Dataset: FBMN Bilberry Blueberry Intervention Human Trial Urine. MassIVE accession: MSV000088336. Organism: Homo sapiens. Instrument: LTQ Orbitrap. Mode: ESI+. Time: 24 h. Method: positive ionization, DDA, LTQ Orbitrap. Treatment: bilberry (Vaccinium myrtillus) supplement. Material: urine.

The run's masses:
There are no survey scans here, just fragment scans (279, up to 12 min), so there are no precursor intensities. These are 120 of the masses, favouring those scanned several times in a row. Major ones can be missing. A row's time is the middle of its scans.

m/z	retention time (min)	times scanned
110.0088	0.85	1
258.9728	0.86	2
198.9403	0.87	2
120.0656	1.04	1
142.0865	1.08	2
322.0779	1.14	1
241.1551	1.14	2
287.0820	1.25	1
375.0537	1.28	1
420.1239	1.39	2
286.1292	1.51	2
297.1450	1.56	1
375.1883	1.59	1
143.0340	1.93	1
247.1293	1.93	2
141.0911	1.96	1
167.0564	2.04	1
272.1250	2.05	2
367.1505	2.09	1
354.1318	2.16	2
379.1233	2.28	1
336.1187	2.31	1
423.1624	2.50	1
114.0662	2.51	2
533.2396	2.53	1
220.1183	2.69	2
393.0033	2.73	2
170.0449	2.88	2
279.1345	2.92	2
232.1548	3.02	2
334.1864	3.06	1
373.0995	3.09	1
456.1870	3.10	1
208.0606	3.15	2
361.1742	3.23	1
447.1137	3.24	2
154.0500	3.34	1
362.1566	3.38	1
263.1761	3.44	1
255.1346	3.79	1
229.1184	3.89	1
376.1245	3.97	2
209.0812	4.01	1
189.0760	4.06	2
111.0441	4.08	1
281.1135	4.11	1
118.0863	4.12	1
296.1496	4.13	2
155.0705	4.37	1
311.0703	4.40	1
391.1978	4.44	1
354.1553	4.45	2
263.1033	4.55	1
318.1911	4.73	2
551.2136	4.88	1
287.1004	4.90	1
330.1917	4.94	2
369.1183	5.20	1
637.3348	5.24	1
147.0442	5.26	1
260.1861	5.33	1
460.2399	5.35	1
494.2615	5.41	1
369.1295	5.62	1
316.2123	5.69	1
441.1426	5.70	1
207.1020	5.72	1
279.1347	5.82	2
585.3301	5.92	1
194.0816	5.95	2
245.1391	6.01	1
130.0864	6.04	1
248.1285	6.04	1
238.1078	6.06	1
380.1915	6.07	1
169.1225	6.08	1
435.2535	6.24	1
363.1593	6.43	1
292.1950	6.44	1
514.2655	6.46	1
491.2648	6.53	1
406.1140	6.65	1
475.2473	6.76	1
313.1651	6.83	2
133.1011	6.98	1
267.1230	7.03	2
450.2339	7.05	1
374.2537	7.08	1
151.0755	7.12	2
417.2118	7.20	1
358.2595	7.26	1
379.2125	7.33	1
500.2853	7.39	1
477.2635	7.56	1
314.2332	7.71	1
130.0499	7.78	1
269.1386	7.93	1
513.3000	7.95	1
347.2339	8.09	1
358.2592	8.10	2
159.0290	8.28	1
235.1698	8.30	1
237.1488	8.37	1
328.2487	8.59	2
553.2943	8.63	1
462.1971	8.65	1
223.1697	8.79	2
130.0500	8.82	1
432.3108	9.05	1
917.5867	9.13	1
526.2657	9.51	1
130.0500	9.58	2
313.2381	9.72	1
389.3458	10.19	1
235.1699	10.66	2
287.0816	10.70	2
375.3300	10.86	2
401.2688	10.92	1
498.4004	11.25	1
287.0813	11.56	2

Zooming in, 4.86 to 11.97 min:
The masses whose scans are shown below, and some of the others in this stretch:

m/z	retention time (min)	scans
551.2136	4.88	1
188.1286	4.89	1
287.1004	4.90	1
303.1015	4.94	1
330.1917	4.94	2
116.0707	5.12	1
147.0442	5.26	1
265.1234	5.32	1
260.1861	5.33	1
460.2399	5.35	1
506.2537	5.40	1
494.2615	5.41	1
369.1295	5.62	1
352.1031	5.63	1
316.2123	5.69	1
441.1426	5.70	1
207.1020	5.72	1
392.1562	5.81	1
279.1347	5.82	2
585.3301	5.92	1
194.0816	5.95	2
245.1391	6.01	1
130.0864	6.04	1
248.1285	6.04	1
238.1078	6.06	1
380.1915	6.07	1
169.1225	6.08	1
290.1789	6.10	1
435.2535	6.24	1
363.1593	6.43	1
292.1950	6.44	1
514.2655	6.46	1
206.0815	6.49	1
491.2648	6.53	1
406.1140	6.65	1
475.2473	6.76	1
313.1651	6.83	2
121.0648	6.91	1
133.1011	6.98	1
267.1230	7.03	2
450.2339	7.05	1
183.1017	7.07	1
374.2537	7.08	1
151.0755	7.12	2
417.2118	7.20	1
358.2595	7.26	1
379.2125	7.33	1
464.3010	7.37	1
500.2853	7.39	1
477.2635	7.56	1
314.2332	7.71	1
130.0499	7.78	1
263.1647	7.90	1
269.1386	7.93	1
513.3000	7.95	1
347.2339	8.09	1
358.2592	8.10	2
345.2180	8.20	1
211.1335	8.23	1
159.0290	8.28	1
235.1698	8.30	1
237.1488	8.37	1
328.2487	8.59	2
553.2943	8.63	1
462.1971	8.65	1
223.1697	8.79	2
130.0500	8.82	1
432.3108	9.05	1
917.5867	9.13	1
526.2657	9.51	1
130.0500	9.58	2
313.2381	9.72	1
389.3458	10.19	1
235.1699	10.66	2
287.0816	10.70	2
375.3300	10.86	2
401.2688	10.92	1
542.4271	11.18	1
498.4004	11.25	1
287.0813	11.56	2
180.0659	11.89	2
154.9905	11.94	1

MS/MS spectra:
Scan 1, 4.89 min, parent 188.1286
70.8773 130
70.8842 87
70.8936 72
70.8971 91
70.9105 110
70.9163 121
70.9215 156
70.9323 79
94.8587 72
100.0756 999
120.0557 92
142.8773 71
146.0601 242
No confident formula. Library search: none.

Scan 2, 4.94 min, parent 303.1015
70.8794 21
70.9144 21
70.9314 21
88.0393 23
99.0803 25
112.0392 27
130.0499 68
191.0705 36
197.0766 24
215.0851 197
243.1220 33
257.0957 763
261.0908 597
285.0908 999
Formula only (level 4): ion C20H15O3+; adduct uncertain.
Peak formulas, by exact mass: 215.0851 C17H11+ | 257.0957 C19H13O+ | 261.0908 C18H13O2+ | 285.0908 C20H13O2+

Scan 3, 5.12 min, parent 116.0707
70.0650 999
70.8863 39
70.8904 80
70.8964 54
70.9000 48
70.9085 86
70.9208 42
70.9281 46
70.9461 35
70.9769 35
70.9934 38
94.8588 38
C5H10NO2+; most likely C5H9NO2 as [M+H]+. No structure assigned. Estimated probability 0.93. Likely class: Carboxylic acids and derivatives.
Ranked candidates for C5H9NO2 [M+H]+: Proline, O=C(O)C1CCCN1 (0.44) | Allylglycine, C=CCC(N)C(=O)O (0.04) | something else (0.52)
Peak formulas, by exact mass: 70.0650 C4H8N+

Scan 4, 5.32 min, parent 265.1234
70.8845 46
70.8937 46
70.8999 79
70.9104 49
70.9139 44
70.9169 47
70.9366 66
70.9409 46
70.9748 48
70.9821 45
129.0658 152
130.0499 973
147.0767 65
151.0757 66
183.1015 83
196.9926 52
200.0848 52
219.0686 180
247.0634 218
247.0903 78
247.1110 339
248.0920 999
No confident formula. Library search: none.

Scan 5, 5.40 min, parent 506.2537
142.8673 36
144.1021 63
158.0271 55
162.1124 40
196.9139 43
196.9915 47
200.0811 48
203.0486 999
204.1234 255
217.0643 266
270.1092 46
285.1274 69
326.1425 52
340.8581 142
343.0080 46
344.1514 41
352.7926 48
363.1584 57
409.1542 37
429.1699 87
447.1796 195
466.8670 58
Neutral losses: C3H9N to 447.1796. No confident formula. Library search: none.

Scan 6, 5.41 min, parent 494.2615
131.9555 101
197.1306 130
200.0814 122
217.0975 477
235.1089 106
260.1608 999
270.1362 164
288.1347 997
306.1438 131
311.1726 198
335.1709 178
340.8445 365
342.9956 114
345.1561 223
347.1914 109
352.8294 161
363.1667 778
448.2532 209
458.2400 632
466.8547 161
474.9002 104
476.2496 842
Tentative composition C23H36N5O7+. A better scan would help confirm this. Estimated probability 0.74.
Peak formulas, by exact mass: 217.0975 C12H13N2O2+ | 235.1089 C15H13N3+• | 270.1362 C16H18N2O2+• | 288.1347 C17H20O4+• | 306.1438 C15H20N3O4+ | 335.1709 C16H23N4O4+ | 347.1914 C14H27N4O6+ | 448.2532 C22H34N5O5+ | 458.2400 C23H32N5O5+ | 476.2496 C23H34N5O6+

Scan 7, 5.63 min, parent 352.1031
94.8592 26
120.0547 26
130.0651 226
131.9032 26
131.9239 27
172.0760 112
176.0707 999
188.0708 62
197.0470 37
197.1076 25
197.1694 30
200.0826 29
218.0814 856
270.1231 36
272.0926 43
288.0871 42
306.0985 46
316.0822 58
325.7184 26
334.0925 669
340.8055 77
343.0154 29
C16H18NO8+; most likely C16H17NO8 as [M+H]+. No structure assigned. Estimated probability 0.97.
Ranked candidates for C16H17NO8 [M+H]+: O=C(O)Cc1cn(C2OC(C(=O)O)C(O)C(O)C2O)c2ccccc12 (in silico) (0.17) | something else (0.83)
Peak formulas, by exact mass: 130.0651 C9H8N+ | 172.0760 C11H10NO+ | 176.0707 C10H10NO2+ | 188.0708 C11H10NO2+ | 218.0814 C12H12NO3+ | 334.0925 C16H16NO7+

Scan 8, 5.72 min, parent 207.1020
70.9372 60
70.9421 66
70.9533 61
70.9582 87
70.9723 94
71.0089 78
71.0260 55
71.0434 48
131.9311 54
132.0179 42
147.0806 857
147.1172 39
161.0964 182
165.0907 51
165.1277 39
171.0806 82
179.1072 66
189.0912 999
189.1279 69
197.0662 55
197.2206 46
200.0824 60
C12H15O3+; most likely C12H14O3 as [M+H]+. No structure assigned. Estimated probability 0.72.
Peak formulas, by exact mass: 147.0806 C10H11O+ | 161.0964 C11H13O+ | 165.0907 C10H13O2+ | 171.0806 C12H11O+ | 179.1072 C11H15O2+ | 189.0912 C12H13O2+

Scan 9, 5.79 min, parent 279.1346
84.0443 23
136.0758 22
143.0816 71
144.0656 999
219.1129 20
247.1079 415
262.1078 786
C14H19N2O4+; most likely C14H18N2O4 as [M+H]+. No structure assigned. Estimated probability 0.98. Likely class: Carboxylic acids and derivatives.
Ranked candidates for C14H18N2O4 [M+H]+: COC(=O)C(CCC(N)=O)NC(=O)Cc1ccccc1 (in silico) (0.23) | something else (0.77)
Peak formulas, by exact mass: 143.0816 C6H11N2O2+ | 144.0656 C6H10NO3+ | 247.1079 C13H15N2O3+

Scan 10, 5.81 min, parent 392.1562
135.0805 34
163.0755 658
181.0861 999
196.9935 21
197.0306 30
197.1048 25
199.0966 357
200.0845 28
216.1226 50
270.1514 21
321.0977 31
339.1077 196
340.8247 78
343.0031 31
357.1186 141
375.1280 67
C16H26NO10+; most likely C16H22O10 as [M+NH4]+. No structure assigned. Estimated probability 0.98.
Peak formulas, by exact mass: 163.0755 C10H11O2+ | 181.0861 C10H13O3+ | 199.0966 C10H15O4+ | 216.1226 C10H18NO4+ | 339.1077 C16H19O8+ | 375.1280 C16H23O10+

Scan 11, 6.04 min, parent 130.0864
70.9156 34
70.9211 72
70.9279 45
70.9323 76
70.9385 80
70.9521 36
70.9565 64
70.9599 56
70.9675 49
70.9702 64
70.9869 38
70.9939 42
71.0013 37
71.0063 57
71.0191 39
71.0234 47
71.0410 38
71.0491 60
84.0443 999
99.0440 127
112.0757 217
Composition C6H12NO2+; not identified further. Estimated probability 0.93.
Peak formulas, by exact mass: 71.0491 C4H7O+ | 84.0443 C4H6NO+ | 99.0440 C5H7O2+ | 112.0757 C6H10NO+

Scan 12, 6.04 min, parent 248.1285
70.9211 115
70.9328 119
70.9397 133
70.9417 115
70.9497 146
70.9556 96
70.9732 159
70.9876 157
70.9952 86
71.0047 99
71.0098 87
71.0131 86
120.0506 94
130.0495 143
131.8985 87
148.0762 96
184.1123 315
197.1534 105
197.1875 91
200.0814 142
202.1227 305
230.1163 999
Tentative composition C14H18NO3+. Estimated probability 0.57.
Peak formulas, by exact mass: 71.0131 C3H3O2+ | 130.0495 C5H8NO3+ | 148.0762 C9H10NO+ | 184.1123 C13H14N+ | 202.1227 C13H16NO+ | 230.1163 C14H16NO2+

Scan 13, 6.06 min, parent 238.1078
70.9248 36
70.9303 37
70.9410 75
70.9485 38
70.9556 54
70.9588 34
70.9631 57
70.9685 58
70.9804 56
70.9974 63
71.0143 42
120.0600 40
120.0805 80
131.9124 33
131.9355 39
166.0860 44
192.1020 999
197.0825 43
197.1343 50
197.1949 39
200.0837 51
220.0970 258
Composition C12H16NO4+; not identified further. Estimated probability 0.92.
Peak formulas, by exact mass: 120.0805 C8H10N+ | 166.0860 C9H12NO2+ | 192.1020 C11H14NO2+ | 220.0970 C12H14NO3+

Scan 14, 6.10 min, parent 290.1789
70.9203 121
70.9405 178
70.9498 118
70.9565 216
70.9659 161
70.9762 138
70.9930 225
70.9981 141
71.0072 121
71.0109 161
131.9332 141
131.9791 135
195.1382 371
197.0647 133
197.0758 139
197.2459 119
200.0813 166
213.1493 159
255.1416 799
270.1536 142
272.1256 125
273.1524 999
Neutral losses: NH3 to 273.1524, H2O + NH3 to 255.1416. No confident formula. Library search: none.

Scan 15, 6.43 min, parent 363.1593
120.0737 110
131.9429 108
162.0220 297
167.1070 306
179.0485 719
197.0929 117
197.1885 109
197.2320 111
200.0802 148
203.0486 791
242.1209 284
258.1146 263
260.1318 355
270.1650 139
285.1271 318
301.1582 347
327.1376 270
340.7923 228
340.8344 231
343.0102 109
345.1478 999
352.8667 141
Neutral losses: H2O to 345.1478, 2 H2O to 327.1376. No confident formula. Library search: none.

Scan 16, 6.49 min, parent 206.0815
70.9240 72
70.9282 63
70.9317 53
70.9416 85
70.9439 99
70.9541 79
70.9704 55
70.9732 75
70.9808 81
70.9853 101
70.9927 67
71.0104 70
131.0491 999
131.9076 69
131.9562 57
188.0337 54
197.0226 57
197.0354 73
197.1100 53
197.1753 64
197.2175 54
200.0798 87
Neutral losses: C2H5NO2 to 131.0491. Tentative formulas, best first: C11H12NO3+, score 0.18. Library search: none.

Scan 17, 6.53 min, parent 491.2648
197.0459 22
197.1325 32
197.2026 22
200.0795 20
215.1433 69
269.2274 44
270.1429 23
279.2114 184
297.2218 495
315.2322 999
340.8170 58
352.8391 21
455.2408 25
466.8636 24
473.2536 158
Composition C27H39O8+; not identified further. Estimated probability 0.99.
Peak formulas, by exact mass: 215.1433 C15H19O+ | 315.2322 C21H31O2+ | 473.2536 C27H37O7+

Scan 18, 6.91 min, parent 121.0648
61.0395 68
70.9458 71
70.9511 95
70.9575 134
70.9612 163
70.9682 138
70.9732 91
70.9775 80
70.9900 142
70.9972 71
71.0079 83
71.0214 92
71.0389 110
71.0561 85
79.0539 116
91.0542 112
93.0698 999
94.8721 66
Composition C8H9O+; not identified further. Estimated probability 0.93.
Peak formulas, by exact mass: 79.0539 C6H7+ | 91.0542 C7H7+ | 93.0698 C7H9+

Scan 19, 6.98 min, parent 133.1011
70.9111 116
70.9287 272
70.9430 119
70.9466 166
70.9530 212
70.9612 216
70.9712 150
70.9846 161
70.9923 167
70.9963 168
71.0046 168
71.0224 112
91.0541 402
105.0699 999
Composition C10H13+; not identified further. Some main peaks are unassigned, so the spectrum may be mixed.

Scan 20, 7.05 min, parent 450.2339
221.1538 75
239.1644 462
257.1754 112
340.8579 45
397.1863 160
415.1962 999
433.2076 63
Neutral losses: H2O + NH3 to 415.1962. No confident formula. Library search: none.

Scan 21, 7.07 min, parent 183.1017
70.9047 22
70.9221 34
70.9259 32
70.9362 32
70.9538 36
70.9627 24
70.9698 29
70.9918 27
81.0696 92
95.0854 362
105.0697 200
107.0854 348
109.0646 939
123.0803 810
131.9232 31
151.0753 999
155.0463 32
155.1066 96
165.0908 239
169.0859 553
Composition C10H15O3+; not identified further. Estimated probability 0.98.
Peak formulas, by exact mass: 81.0696 C6H9+ | 95.0854 C7H11+ | 105.0697 C8H9+ | 107.0854 C8H11+ | 109.0646 C7H9O+ | 123.0803 C8H11O+ | 151.0753 C9H11O2+ | 155.1066 C9H15O2+ | 165.0908 C10H13O2+ | 169.0859 C9H13O3+

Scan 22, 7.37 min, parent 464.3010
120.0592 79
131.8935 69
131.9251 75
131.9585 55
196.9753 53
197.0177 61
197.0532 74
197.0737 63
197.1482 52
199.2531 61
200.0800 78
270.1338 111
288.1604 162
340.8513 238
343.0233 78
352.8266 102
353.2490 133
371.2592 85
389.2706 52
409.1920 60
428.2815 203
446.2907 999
Tentative composition C26H42NO6+.

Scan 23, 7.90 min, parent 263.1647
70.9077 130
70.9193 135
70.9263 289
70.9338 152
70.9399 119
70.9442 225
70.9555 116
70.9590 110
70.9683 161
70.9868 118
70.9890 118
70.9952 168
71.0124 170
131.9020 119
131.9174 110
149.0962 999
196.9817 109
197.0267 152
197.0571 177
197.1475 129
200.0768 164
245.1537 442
Neutral losses: H2O to 245.1537. Tentative formulas, best first: C16H23O3+, score 0.30. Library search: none.

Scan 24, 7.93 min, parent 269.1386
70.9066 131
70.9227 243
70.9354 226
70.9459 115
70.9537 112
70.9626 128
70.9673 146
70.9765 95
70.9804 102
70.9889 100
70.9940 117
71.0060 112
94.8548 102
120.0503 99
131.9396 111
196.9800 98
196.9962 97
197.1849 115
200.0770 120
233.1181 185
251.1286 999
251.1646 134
Neutral losses: H2O to 251.1286, 2 H2O to 233.1181. No confident formula. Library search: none.

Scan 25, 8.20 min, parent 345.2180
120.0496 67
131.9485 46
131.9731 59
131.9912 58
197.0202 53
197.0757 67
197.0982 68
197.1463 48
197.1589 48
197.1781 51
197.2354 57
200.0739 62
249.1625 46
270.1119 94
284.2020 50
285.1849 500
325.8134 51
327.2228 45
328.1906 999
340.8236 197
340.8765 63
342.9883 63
Neutral losses: NH3 to 328.1906. Tentative formulas, best first: C20H29N2O3+, score 0.39. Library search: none.

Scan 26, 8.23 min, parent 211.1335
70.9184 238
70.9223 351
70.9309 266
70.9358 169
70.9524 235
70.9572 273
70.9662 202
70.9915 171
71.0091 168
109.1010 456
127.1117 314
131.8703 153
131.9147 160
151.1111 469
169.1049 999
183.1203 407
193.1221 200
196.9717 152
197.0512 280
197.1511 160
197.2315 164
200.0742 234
Neutral losses: H2O to 193.1221, C2H4O2 to 151.1111. No confident formula. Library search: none.

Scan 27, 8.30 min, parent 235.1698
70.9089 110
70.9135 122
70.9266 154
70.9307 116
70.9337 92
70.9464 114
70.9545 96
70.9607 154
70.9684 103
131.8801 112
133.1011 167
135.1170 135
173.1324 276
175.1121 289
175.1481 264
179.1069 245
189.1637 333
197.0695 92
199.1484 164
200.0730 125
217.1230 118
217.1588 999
Tentative composition C15H23O2+. Estimated probability 0.89.
Peak formulas, by exact mass: 133.1011 C10H13+ | 135.1170 C10H15+ | 173.1324 C13H17+ | 175.1121 C12H15O+ | 175.1481 C13H19+ | 179.1069 C11H15O2+ | 189.1637 C14H21+ | 199.1484 C15H19+ | 217.1588 C15H21O+

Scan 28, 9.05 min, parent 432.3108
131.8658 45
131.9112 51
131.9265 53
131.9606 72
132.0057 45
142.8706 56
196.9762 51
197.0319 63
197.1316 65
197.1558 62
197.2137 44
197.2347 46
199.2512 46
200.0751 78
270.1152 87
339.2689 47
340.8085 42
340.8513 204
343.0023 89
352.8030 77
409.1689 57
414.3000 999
Composition C26H42NO4+; not identified further. Estimated probability 0.98.
Peak formulas, by exact mass: 197.1316 C15H17+ | 414.3000 C26H40NO3+

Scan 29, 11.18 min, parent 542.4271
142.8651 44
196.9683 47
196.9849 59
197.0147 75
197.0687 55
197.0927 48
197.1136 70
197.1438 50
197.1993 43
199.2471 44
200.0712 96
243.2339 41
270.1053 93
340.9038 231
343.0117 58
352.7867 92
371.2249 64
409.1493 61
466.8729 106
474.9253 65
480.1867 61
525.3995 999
Tentative composition C28H56N5O5+. Estimated probability 0.57.
Peak formulas, by exact mass: 197.1136 C6H17N2O5+ | 525.3995 C28H53N4O5+

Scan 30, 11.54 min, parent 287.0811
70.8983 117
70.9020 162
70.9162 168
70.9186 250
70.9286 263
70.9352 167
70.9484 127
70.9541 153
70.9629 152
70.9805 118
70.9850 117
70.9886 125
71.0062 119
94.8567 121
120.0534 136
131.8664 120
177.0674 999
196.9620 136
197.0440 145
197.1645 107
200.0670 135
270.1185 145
Tentative composition C9H21O6P2+. A better scan would help confirm this. Some main peaks are unassigned, so the spectrum may be mixed.

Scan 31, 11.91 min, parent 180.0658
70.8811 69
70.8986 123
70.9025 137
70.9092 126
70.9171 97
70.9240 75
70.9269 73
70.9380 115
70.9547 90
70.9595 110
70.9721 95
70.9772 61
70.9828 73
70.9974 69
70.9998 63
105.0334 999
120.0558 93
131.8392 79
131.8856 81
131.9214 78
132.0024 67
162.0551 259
[M+H]+ of C9H9NO3; a weak lead is Hippuric acid, O=C(O)CNC(=O)c1ccccc1 or something close to it. Estimated probability 0.69. Likely class: Benzene and substituted derivatives.
Ranked candidates for C9H9NO3 [M+H]+: Hippuric acid, O=C(O)CNC(=O)c1ccccc1 (0.35) | something else (0.65)
Peak formulas, by exact mass: 105.0334 C7H5O+ | 162.0551 C9H8NO2+

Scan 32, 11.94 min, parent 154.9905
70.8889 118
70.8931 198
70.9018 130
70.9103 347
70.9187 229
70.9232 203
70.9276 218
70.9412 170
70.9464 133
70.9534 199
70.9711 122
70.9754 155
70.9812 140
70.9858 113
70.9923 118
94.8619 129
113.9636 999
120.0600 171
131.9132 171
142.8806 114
Likely inorganic or metal-containing ion. Estimated probability 0.65.

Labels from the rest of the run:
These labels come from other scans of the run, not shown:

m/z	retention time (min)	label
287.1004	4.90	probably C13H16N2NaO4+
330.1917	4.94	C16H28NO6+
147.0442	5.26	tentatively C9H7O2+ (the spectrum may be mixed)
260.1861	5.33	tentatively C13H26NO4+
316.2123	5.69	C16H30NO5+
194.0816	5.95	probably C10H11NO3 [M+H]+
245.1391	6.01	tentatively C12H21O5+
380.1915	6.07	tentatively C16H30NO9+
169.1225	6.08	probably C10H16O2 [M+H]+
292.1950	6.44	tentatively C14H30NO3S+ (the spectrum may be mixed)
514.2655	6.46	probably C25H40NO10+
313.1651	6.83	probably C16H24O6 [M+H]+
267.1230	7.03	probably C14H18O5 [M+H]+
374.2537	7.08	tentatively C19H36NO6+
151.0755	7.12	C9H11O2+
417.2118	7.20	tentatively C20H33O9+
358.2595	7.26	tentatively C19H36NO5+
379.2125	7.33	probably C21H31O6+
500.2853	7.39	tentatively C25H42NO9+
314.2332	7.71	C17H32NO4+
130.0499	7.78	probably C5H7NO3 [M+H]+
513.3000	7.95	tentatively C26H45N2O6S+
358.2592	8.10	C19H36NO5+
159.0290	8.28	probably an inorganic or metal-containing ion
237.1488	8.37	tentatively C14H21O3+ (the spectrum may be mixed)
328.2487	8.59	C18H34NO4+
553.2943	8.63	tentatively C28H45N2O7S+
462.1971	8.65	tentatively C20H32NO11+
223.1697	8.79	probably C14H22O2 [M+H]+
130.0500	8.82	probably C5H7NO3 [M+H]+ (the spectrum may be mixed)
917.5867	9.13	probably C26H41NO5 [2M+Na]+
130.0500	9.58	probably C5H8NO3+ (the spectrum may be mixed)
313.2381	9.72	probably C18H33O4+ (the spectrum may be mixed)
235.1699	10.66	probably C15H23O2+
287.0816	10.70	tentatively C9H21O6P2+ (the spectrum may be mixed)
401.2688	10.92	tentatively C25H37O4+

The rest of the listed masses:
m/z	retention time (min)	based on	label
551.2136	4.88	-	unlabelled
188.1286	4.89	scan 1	unlabelled
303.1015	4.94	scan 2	C20H15O3+
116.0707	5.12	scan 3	probably C5H9NO2 [M+H]+
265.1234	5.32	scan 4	unlabelled
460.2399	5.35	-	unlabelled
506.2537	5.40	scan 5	unlabelled
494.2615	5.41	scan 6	tentatively C23H36N5O7+
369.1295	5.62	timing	probably [M+NH4]+ of the molecule that gives 352.1031 (C16H17NO8)
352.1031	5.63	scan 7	probably C16H17NO8 [M+H]+
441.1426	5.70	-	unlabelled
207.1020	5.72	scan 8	probably C12H14O3 [M+H]+
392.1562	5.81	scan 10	probably C16H22O10 [M+NH4]+
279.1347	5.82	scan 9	probably C14H18N2O4 [M+H]+
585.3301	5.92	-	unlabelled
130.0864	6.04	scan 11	C6H12NO2+
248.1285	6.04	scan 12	tentatively C14H18NO3+
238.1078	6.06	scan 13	C12H16NO4+
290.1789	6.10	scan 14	unlabelled
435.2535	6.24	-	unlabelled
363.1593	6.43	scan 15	unlabelled
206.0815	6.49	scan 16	unlabelled
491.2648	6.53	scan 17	C27H39O8+
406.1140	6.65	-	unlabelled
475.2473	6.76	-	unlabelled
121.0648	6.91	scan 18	C8H9O+
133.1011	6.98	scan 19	probably C10H13+ (the spectrum may be mixed)
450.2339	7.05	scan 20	unlabelled
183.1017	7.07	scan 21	C10H15O3+
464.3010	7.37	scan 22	tentatively C26H42NO6+
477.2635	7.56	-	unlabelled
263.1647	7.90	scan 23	unlabelled
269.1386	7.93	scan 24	unlabelled
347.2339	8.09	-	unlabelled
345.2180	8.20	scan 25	unlabelled
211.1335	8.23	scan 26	unlabelled
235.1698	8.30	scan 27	tentatively C15H23O2+
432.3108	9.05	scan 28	C26H42NO4+
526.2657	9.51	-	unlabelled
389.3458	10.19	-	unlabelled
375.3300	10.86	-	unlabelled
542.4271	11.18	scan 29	tentatively C28H56N5O5+
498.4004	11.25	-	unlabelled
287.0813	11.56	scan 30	tentatively C9H21O6P2+ (the spectrum may be mixed)
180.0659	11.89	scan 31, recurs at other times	tentatively Hippuric acid or an isomer, C9H9NO3 [M+H]+ (perhaps background, or a peak's tail)
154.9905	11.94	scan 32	probably an inorganic or metal-containing ion

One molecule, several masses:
- At 5.63 min, 2 masses probably come from one molecule, C16H17NO8: 352.1031 [M+H]+ and 369.1295 [M+NH4]+.